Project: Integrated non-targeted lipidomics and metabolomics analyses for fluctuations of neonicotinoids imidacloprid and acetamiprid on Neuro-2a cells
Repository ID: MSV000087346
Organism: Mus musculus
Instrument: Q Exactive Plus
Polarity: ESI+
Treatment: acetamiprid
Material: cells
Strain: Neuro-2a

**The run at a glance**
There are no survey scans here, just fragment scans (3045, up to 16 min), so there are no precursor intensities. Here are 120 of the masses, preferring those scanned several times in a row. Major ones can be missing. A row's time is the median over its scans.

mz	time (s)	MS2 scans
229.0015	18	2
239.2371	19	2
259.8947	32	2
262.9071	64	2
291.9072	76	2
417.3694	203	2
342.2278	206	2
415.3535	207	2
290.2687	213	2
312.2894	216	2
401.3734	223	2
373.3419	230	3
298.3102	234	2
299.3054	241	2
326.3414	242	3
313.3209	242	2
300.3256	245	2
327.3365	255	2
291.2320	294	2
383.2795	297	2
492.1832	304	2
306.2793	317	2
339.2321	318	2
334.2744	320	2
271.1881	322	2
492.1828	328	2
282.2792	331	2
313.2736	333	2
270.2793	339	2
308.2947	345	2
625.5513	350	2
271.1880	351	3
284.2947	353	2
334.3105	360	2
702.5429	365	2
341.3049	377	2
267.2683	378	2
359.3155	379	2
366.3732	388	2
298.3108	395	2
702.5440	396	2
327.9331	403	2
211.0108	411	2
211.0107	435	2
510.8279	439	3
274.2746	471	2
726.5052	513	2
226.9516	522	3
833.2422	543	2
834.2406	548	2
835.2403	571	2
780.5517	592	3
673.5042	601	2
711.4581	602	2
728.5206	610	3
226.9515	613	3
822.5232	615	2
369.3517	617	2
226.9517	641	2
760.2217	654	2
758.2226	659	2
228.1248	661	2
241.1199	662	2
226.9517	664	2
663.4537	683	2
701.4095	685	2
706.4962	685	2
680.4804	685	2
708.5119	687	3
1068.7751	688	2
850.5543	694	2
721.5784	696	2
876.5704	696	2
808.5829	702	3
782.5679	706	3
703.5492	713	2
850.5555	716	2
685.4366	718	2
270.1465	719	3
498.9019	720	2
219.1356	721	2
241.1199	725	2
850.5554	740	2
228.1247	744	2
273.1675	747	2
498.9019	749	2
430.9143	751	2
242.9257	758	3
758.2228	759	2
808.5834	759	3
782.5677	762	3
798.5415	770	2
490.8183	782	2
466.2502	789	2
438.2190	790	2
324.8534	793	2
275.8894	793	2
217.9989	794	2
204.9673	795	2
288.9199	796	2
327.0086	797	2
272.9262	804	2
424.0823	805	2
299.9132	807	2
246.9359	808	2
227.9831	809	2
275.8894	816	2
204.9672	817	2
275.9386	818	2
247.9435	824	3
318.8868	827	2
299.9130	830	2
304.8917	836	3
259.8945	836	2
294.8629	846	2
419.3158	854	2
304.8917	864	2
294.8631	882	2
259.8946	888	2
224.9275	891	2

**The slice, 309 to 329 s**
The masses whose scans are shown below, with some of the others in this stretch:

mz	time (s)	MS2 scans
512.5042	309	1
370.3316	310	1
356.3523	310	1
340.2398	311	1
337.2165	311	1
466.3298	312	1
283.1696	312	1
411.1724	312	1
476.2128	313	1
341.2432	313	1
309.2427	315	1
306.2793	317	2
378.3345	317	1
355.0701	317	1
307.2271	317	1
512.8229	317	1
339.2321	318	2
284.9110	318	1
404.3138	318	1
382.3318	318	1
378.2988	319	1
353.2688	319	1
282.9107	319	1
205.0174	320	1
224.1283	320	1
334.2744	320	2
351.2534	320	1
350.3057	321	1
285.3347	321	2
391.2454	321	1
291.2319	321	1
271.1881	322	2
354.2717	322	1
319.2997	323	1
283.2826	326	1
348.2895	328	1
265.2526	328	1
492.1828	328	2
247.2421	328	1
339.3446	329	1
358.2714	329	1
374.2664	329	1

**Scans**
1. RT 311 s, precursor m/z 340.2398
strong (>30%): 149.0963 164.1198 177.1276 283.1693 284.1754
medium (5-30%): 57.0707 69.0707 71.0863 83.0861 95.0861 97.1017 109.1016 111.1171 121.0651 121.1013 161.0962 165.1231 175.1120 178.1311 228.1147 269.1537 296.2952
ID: [M]+ of C23H32O2. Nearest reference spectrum 2,2`-Methylenebis(6-tert-butyl-p-cresol), Cc1cc(Cc2cc(C)cc(C(C)(C)C)c2O)c(O)c(C(C)(C)C)c1; the fit is partial, so an isomer is as likely.
Peaks: 57.0707 = C4H9+; 121.0651 = C8H9O+; 149.0963 = C10H13O+; 161.0962 = C11H13O+; 164.1198 = C11H16O+•; 177.1276 = C12H17O+; 228.1147 = C15H16O2+•; 269.1537 = C18H21O2+ (C5H11 lost); 283.1693 = C19H23O2+ (C4H9 lost)

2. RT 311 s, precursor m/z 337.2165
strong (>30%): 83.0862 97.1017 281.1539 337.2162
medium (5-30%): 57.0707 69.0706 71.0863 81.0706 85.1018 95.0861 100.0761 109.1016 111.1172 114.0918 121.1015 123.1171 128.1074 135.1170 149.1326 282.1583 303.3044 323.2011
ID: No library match. No formula scored well. Neutral losses: C4H8 to 281.1539. Low-mass fragments fit 149.1326 C11H17+, 135.1170 C10H15+, 128.1074 C7H14NO+, 123.1171 C9H15+, 121.1015 C9H13+, 114.0918 C6H12NO+, 111.1172 C8H15+, 109.1016 C8H13+, 100.0761 C5H10NO+, 97.1017 C7H13+, 95.0861 C7H11+, 85.1018 C6H13+, 83.0862 C6H11+, 81.0706 C6H9+, 71.0863 C5H11+, 69.0706 C5H9+, 57.0707 C4H9+.

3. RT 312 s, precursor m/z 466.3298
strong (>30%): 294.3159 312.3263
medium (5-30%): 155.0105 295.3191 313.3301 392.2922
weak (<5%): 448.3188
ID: Likely formula C23H48NO6P ([M+H]+, ion C23H49NO6P+).
Peaks: 155.0105 = C3H8O5P+; 294.3159 = C20H40N+; 312.3263 = C20H42NO+; 392.2922 = C20H43NO4P+ (C3H6O2 lost); 448.3188 = C23H47NO5P+ (H2O lost)
Candidates for C23H48NO6P [M+H]+, with the chance of each: 0.09 CCCCCCCCC=CCCCCCCCCNCCOP(=O)(O)OCC(O)CO (in silico); 0.91 none of these

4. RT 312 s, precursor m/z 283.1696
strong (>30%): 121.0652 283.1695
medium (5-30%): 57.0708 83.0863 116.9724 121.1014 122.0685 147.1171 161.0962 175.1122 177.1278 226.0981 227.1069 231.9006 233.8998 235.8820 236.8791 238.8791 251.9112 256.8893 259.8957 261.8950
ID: Best ion formula, uncertain: C19H23O2+. This spectrum alone may not be enough to confirm it.
Peaks: 57.0708 = C4H9+; 83.0863 = C6H11+; 121.0652 = C8H9O+; 121.1014 = C9H13+; 147.1171 = C11H15+; 161.0962 = C11H13O+; 175.1122 = C12H15O+; 177.1278 = C12H17O+; 227.1069 = C15H15O2+ (C4H8 lost); 283.1695 = C19H23O2+ precursor

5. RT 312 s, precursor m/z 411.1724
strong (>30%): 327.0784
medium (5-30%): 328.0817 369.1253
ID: Likely formula C24H27O4P ([M+H]+, ion C24H28O4P+).
Peaks: 327.0784 = C18H16O4P+ (C6H12 lost); 369.1253 = C21H22O4P+ (C3H6 lost)
Candidates for C24H27O4P [M+H]+, with the chance of each: 0.18 Bis(2-isopropylphenyl) phenyl phosphate, CC(C)c1ccccc1OP(=O)(Oc1ccccc1)Oc1ccccc1C(C)C; 0.82 none of these

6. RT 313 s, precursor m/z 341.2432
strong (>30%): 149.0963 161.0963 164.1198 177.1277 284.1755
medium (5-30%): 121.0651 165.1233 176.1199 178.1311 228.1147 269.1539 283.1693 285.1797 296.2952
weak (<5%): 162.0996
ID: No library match. Formula candidates: C18H33N2O4+ 0.52. Top candidate: [M+H]+ of C18H32N2O4. Assuming C18H33N2O4+: fragment formulas: 177.1277 C12H17O+, 161.0963 C11H13O+, 149.0963 C10H13O+, 121.0651 C8H9O+.

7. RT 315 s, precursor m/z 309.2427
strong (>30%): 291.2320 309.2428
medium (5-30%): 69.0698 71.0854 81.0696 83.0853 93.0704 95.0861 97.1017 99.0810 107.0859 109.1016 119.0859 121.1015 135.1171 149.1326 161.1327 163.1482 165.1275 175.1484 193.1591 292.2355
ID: Ion formula C19H33O3+; adduct and structure open.
Peaks: 69.0698 = C5H9+; 71.0854 = C5H11+; 81.0696 = C6H9+; 83.0853 = C6H11+; 93.0704 = C7H9+; 95.0861 = C7H11+; 97.1017 = C7H13+; 99.0810 = C6H11O+; 107.0859 = C8H11+; 109.1016 = C8H13+; 119.0859 = C9H11+; 121.1015 = C9H13+; 135.1171 = C10H15+; 149.1326 = C11H17+; 161.1327 = C12H17+; 163.1482 = C12H19+; 165.1275 = C11H17O+; 175.1484 = C13H19+; 193.1591 = C13H21O+; 291.2320 = C19H31O2+ (H2O lost); 309.2428 = C19H33O3+ precursor

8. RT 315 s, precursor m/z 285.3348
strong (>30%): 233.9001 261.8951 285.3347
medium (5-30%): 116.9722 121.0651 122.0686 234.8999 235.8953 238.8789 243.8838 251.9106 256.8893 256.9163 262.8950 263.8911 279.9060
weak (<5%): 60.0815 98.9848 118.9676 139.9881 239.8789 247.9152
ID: Likely inorganic or metal-containing ion.

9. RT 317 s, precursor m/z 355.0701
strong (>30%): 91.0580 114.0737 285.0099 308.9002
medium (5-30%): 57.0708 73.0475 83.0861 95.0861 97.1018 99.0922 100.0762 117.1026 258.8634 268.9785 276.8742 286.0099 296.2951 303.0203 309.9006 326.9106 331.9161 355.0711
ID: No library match. No formula scored well. Low-mass fragments fit 117.1026 C5H13N2O+, 100.0762 C5H10NO+, 99.0922 C5H11N2+, 97.1018 C7H13+, 95.0861 C7H11+, 83.0861 C6H11+.

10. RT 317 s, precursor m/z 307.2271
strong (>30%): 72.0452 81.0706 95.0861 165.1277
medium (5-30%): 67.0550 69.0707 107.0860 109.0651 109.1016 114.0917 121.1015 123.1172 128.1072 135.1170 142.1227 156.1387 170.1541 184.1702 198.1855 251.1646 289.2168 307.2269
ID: Ion formula C19H31O3+; adduct and structure open.
Peaks: 67.0550 = C5H7+; 69.0707 = C5H9+; 81.0706 = C6H9+; 95.0861 = C7H11+; 107.0860 = C8H11+; 109.0651 = C7H9O+; 109.1016 = C8H13+; 121.1015 = C9H13+; 123.1172 = C9H15+; 135.1170 = C10H15+; 165.1277 = C11H17O+; 251.1646 = C15H23O3+ (C4H8 lost); 289.2168 = C19H29O2+ (H2O lost); 307.2269 = C19H31O3+ precursor

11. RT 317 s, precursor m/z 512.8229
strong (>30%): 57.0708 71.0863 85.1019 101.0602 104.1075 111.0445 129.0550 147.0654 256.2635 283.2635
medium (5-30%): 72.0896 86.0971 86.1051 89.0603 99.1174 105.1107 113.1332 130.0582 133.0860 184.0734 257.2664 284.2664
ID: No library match. No formula scored well. Low-mass fragments fit 133.0860 C6H13O3+, 129.0550 C6H9O3+, 113.1332 C8H17+, 111.0445 C6H7O2+, 104.1075 C5H14NO+, 101.0602 C5H9O2+, 99.1174 C7H15+, 89.0603 C4H9O2+, 86.0971 C5H12N+, 85.1019 C6H13+, 71.0863 C5H11+.

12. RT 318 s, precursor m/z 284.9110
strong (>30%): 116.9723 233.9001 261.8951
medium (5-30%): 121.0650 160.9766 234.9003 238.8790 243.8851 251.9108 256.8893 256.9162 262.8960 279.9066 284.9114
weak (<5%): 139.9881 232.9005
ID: Likely inorganic or metal-containing ion.

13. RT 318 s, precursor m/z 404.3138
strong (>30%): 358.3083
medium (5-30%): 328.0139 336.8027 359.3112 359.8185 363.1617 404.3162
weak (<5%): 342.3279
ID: Ion formula C23H43NNaO3+; adduct and structure open. This ion alone may not settle the call.
Peaks: 358.3083 = C22H41NNaO+ (CH2O2 lost); 404.3162 = C23H43NNaO3+ precursor

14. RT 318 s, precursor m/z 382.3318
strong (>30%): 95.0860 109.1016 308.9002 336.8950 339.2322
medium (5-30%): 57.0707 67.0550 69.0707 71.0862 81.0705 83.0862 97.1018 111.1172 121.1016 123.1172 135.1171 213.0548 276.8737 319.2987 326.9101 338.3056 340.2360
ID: Likely formula C23H40O3 ([M+NH4]+, ion C23H44NO3+). Much of the strong signal is not assigned to this ion.

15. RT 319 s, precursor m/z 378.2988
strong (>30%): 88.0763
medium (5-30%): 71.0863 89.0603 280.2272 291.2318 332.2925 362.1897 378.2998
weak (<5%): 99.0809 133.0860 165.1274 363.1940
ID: Ion formula C23H40NO3+; adduct and structure open.
Peaks: 71.0863 = C5H11+; 88.0763 = C4H10NO+; 99.0809 = C6H11O+; 165.1274 = C11H17O+; 280.2272 = C17H30NO2+ (C6H10O lost); 291.2318 = C19H31O2+ (C4H9NO lost); 378.2998 = C23H40NO3+ precursor

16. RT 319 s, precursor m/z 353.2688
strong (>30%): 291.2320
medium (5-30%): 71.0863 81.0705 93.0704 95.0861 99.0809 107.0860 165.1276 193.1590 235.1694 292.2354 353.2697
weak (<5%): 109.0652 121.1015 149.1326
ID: Likely formula C21H36O4 ([M+H]+, ion C21H37O4+).
Peaks: 71.0863 = C5H11+; 81.0705 = C6H9+; 93.0704 = C7H9+; 95.0861 = C7H11+; 99.0809 = C6H11O+; 107.0860 = C8H11+; 109.0652 = C7H9O+; 121.1015 = C9H13+; 149.1326 = C11H17+; 165.1276 = C11H17O+; 193.1590 = C13H21O+; 235.1694 = C15H23O2+; 291.2320 = C19H31O2+ (C2H6O2 lost); 353.2697 = C21H37O4+ precursor
Candidates for C21H36O4 [M+H]+, with the chance of each: 0.15 CCCCCc1cc(C)c(CCCCCCCCC(=O)OCCO)o1 (in silico); 0.03 CCCCc1oc(CCCCCCCCC(=O)OCCO)c(C)c1C (in silico); 0.82 none of these

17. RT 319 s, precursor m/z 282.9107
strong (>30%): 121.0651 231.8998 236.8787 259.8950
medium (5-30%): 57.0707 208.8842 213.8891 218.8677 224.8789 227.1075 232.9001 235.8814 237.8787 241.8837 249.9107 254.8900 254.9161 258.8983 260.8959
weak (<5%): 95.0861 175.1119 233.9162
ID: Likely inorganic or metal-containing ion.

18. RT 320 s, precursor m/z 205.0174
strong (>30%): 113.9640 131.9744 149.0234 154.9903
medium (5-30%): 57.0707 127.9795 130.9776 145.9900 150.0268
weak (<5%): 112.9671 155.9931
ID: Likely inorganic or metal-containing ion.

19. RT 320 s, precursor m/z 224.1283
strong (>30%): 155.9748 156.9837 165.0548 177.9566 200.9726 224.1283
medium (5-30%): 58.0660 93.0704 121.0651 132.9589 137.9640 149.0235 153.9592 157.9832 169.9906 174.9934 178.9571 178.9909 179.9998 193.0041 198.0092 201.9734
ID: Best ion formula, uncertain: C12H18NO3+. Much of the strong signal is not assigned to this ion.

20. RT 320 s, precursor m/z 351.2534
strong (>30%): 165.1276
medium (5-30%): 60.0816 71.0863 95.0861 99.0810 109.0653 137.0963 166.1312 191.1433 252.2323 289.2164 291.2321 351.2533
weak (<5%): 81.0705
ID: Ion formula C21H35O4+; adduct and structure open.
Peaks: 71.0863 = C5H11+; 81.0705 = C6H9+; 95.0861 = C7H11+; 99.0810 = C6H11O+; 109.0653 = C7H9O+; 137.0963 = C9H13O+; 165.1276 = C11H17O+; 191.1433 = C13H19O+; 289.2164 = C19H29O2+ (C2H6O2 lost); 291.2321 = C19H31O2+ (C2H4O2 lost); 351.2533 = C21H35O4+ precursor

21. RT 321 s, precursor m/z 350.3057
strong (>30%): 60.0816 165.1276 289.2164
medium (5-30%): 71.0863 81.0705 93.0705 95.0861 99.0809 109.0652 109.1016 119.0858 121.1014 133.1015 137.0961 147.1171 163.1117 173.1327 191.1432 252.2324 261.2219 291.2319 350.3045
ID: Best ion formula, uncertain: C22H40NO2+.
Peaks: 60.0816 = C3H10N+; 71.0863 = C5H11+; 81.0705 = C6H9+; 93.0705 = C7H9+; 95.0861 = C7H11+; 99.0809 = C6H11O+; 109.0652 = C7H9O+; 109.1016 = C8H13+; 119.0858 = C9H11+; 121.1014 = C9H13+; 133.1015 = C10H13+; 137.0961 = C9H13O+; 147.1171 = C11H15+; 163.1117 = C11H15O+; 165.1276 = C11H17O+; 173.1327 = C13H17+; 191.1432 = C13H19O+; 252.2324 = C16H30NO+ (C6H10O lost); 261.2219 = C18H29O+ (C4H11NO lost); 291.2319 = C19H31O2+ (C3H9N lost); 350.3045 = C22H40NO2+ precursor

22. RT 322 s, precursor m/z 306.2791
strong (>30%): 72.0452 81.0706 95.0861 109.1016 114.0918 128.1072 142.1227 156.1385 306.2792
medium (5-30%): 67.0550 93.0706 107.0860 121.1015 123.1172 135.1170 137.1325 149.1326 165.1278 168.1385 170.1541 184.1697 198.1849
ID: Probably FA 18:3 amide of dimethylamine, C20H35NO, as [M+H]+.
Peaks: 67.0550 = C5H7+; 72.0452 = C3H6NO+; 81.0706 = C6H9+; 93.0706 = C7H9+; 95.0861 = C7H11+; 107.0860 = C8H11+; 109.1016 = C8H13+; 114.0918 = C6H12NO+; 121.1015 = C9H13+; 123.1172 = C9H15+; 128.1072 = C7H14NO+; 135.1170 = C10H15+; 137.1325 = C10H17+; 142.1227 = C8H16NO+; 149.1326 = C11H17+; 156.1385 = C9H18NO+; 165.1278 = C11H17O+; 168.1385 = C10H18NO+; 170.1541 = C10H20NO+; 184.1697 = C11H22NO+; 198.1849 = C12H24NO+; 306.2792 = C20H36NO+ precursor

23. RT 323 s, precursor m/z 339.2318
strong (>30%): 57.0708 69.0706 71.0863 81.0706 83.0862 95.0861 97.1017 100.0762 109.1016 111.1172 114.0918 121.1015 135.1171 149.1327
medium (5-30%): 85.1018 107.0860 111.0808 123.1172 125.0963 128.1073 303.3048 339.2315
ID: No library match. No formula scored well. Low-mass fragments fit 149.1327 C11H17+, 135.1171 C10H15+, 128.1073 C7H14NO+, 125.0963 C8H13O+, 123.1172 C9H15+, 121.1015 C9H13+, 114.0918 C6H12NO+, 111.1172 C8H15+, 111.0808 C7H11O+, 109.1016 C8H13+, 107.0860 C8H11+, 100.0762 C5H10NO+, 97.1017 C7H13+, 95.0861 C7H11+, 85.1018 C6H13+, 83.0862 C6H11+, 81.0706 C6H9+, 71.0863 C5H11+, 69.0706 C5H9+.

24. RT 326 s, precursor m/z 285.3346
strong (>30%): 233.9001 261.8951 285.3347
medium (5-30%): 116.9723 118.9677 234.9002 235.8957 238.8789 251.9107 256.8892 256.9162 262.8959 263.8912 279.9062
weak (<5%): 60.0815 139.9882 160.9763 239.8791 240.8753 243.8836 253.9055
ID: Likely inorganic or metal-containing ion.

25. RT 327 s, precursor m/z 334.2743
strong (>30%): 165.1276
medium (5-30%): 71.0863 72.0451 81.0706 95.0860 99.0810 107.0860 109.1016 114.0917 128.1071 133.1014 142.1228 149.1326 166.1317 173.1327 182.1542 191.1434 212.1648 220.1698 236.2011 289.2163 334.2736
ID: Best ion formula, uncertain: C21H36NO2+. This scan alone may not settle the call.
Peaks: 71.0863 = C5H11+; 72.0451 = C3H6NO+; 81.0706 = C6H9+; 95.0860 = C7H11+; 99.0810 = C6H11O+; 107.0860 = C8H11+; 109.1016 = C8H13+; 114.0917 = C6H12NO+; 128.1071 = C7H14NO+; 133.1014 = C10H13+; 142.1228 = C8H16NO+; 149.1326 = C11H17+; 165.1276 = C11H17O+; 173.1327 = C13H17+; 182.1542 = C11H20NO+; 191.1434 = C13H19O+; 212.1648 = C12H22NO2+; 220.1698 = C14H22NO+; 236.2011 = C15H26NO+ (C6H10O lost); 289.2163 = C19H29O2+ (C2H7N lost); 334.2736 = C21H36NO2+ precursor

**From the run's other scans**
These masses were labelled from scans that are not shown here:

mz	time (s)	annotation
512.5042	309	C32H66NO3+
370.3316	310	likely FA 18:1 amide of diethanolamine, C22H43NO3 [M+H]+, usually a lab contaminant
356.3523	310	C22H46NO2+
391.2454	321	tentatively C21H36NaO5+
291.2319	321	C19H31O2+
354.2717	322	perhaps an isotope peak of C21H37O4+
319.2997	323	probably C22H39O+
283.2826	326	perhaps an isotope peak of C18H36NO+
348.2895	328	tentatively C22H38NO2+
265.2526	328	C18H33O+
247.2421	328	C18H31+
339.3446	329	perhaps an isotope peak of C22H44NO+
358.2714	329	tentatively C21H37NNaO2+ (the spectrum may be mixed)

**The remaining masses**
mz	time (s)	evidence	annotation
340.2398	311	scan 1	tentatively 2,2`-Methylenebis(6-tert-butyl-p-cresol) or an isomer, C23H32O2 [M]+, usually a lab contaminant
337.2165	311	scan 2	unassigned
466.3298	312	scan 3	probably C23H48NO6P [M+H]+
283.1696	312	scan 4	tentatively C19H23O2+
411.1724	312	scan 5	probably C24H27O4P [M+H]+
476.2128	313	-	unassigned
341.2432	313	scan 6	unassigned
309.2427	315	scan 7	C19H33O3+
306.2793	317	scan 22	likely FA 18:3 amide of dimethylamine, C20H35NO [M+H]+
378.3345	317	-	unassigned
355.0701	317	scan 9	unassigned
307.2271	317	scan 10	C19H31O3+
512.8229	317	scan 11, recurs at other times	unassigned (perhaps background, or a peak's tail)
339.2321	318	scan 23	unassigned
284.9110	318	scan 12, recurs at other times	probably an inorganic or metal-containing ion (perhaps background, or a peak's tail)
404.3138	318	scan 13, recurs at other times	probably C23H43NNaO3+ (perhaps background, or a peak's tail)
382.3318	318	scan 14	probably C23H40O3 [M+NH4]+ (the spectrum may be mixed)
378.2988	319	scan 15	C23H40NO3+
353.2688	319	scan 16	probably C21H36O4 [M+H]+
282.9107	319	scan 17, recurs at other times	probably an inorganic or metal-containing ion (perhaps background, or a peak's tail)
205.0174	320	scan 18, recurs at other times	probably an inorganic or metal-containing ion (perhaps background, or a peak's tail)
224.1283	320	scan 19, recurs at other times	tentatively C12H18NO3+ (the spectrum may be mixed) (perhaps background, or a peak's tail)
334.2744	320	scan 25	tentatively C21H36NO2+
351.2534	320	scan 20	C21H35O4+
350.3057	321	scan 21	tentatively C22H40NO2+
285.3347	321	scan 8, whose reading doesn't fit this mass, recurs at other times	unassigned (perhaps background, or a peak's tail)
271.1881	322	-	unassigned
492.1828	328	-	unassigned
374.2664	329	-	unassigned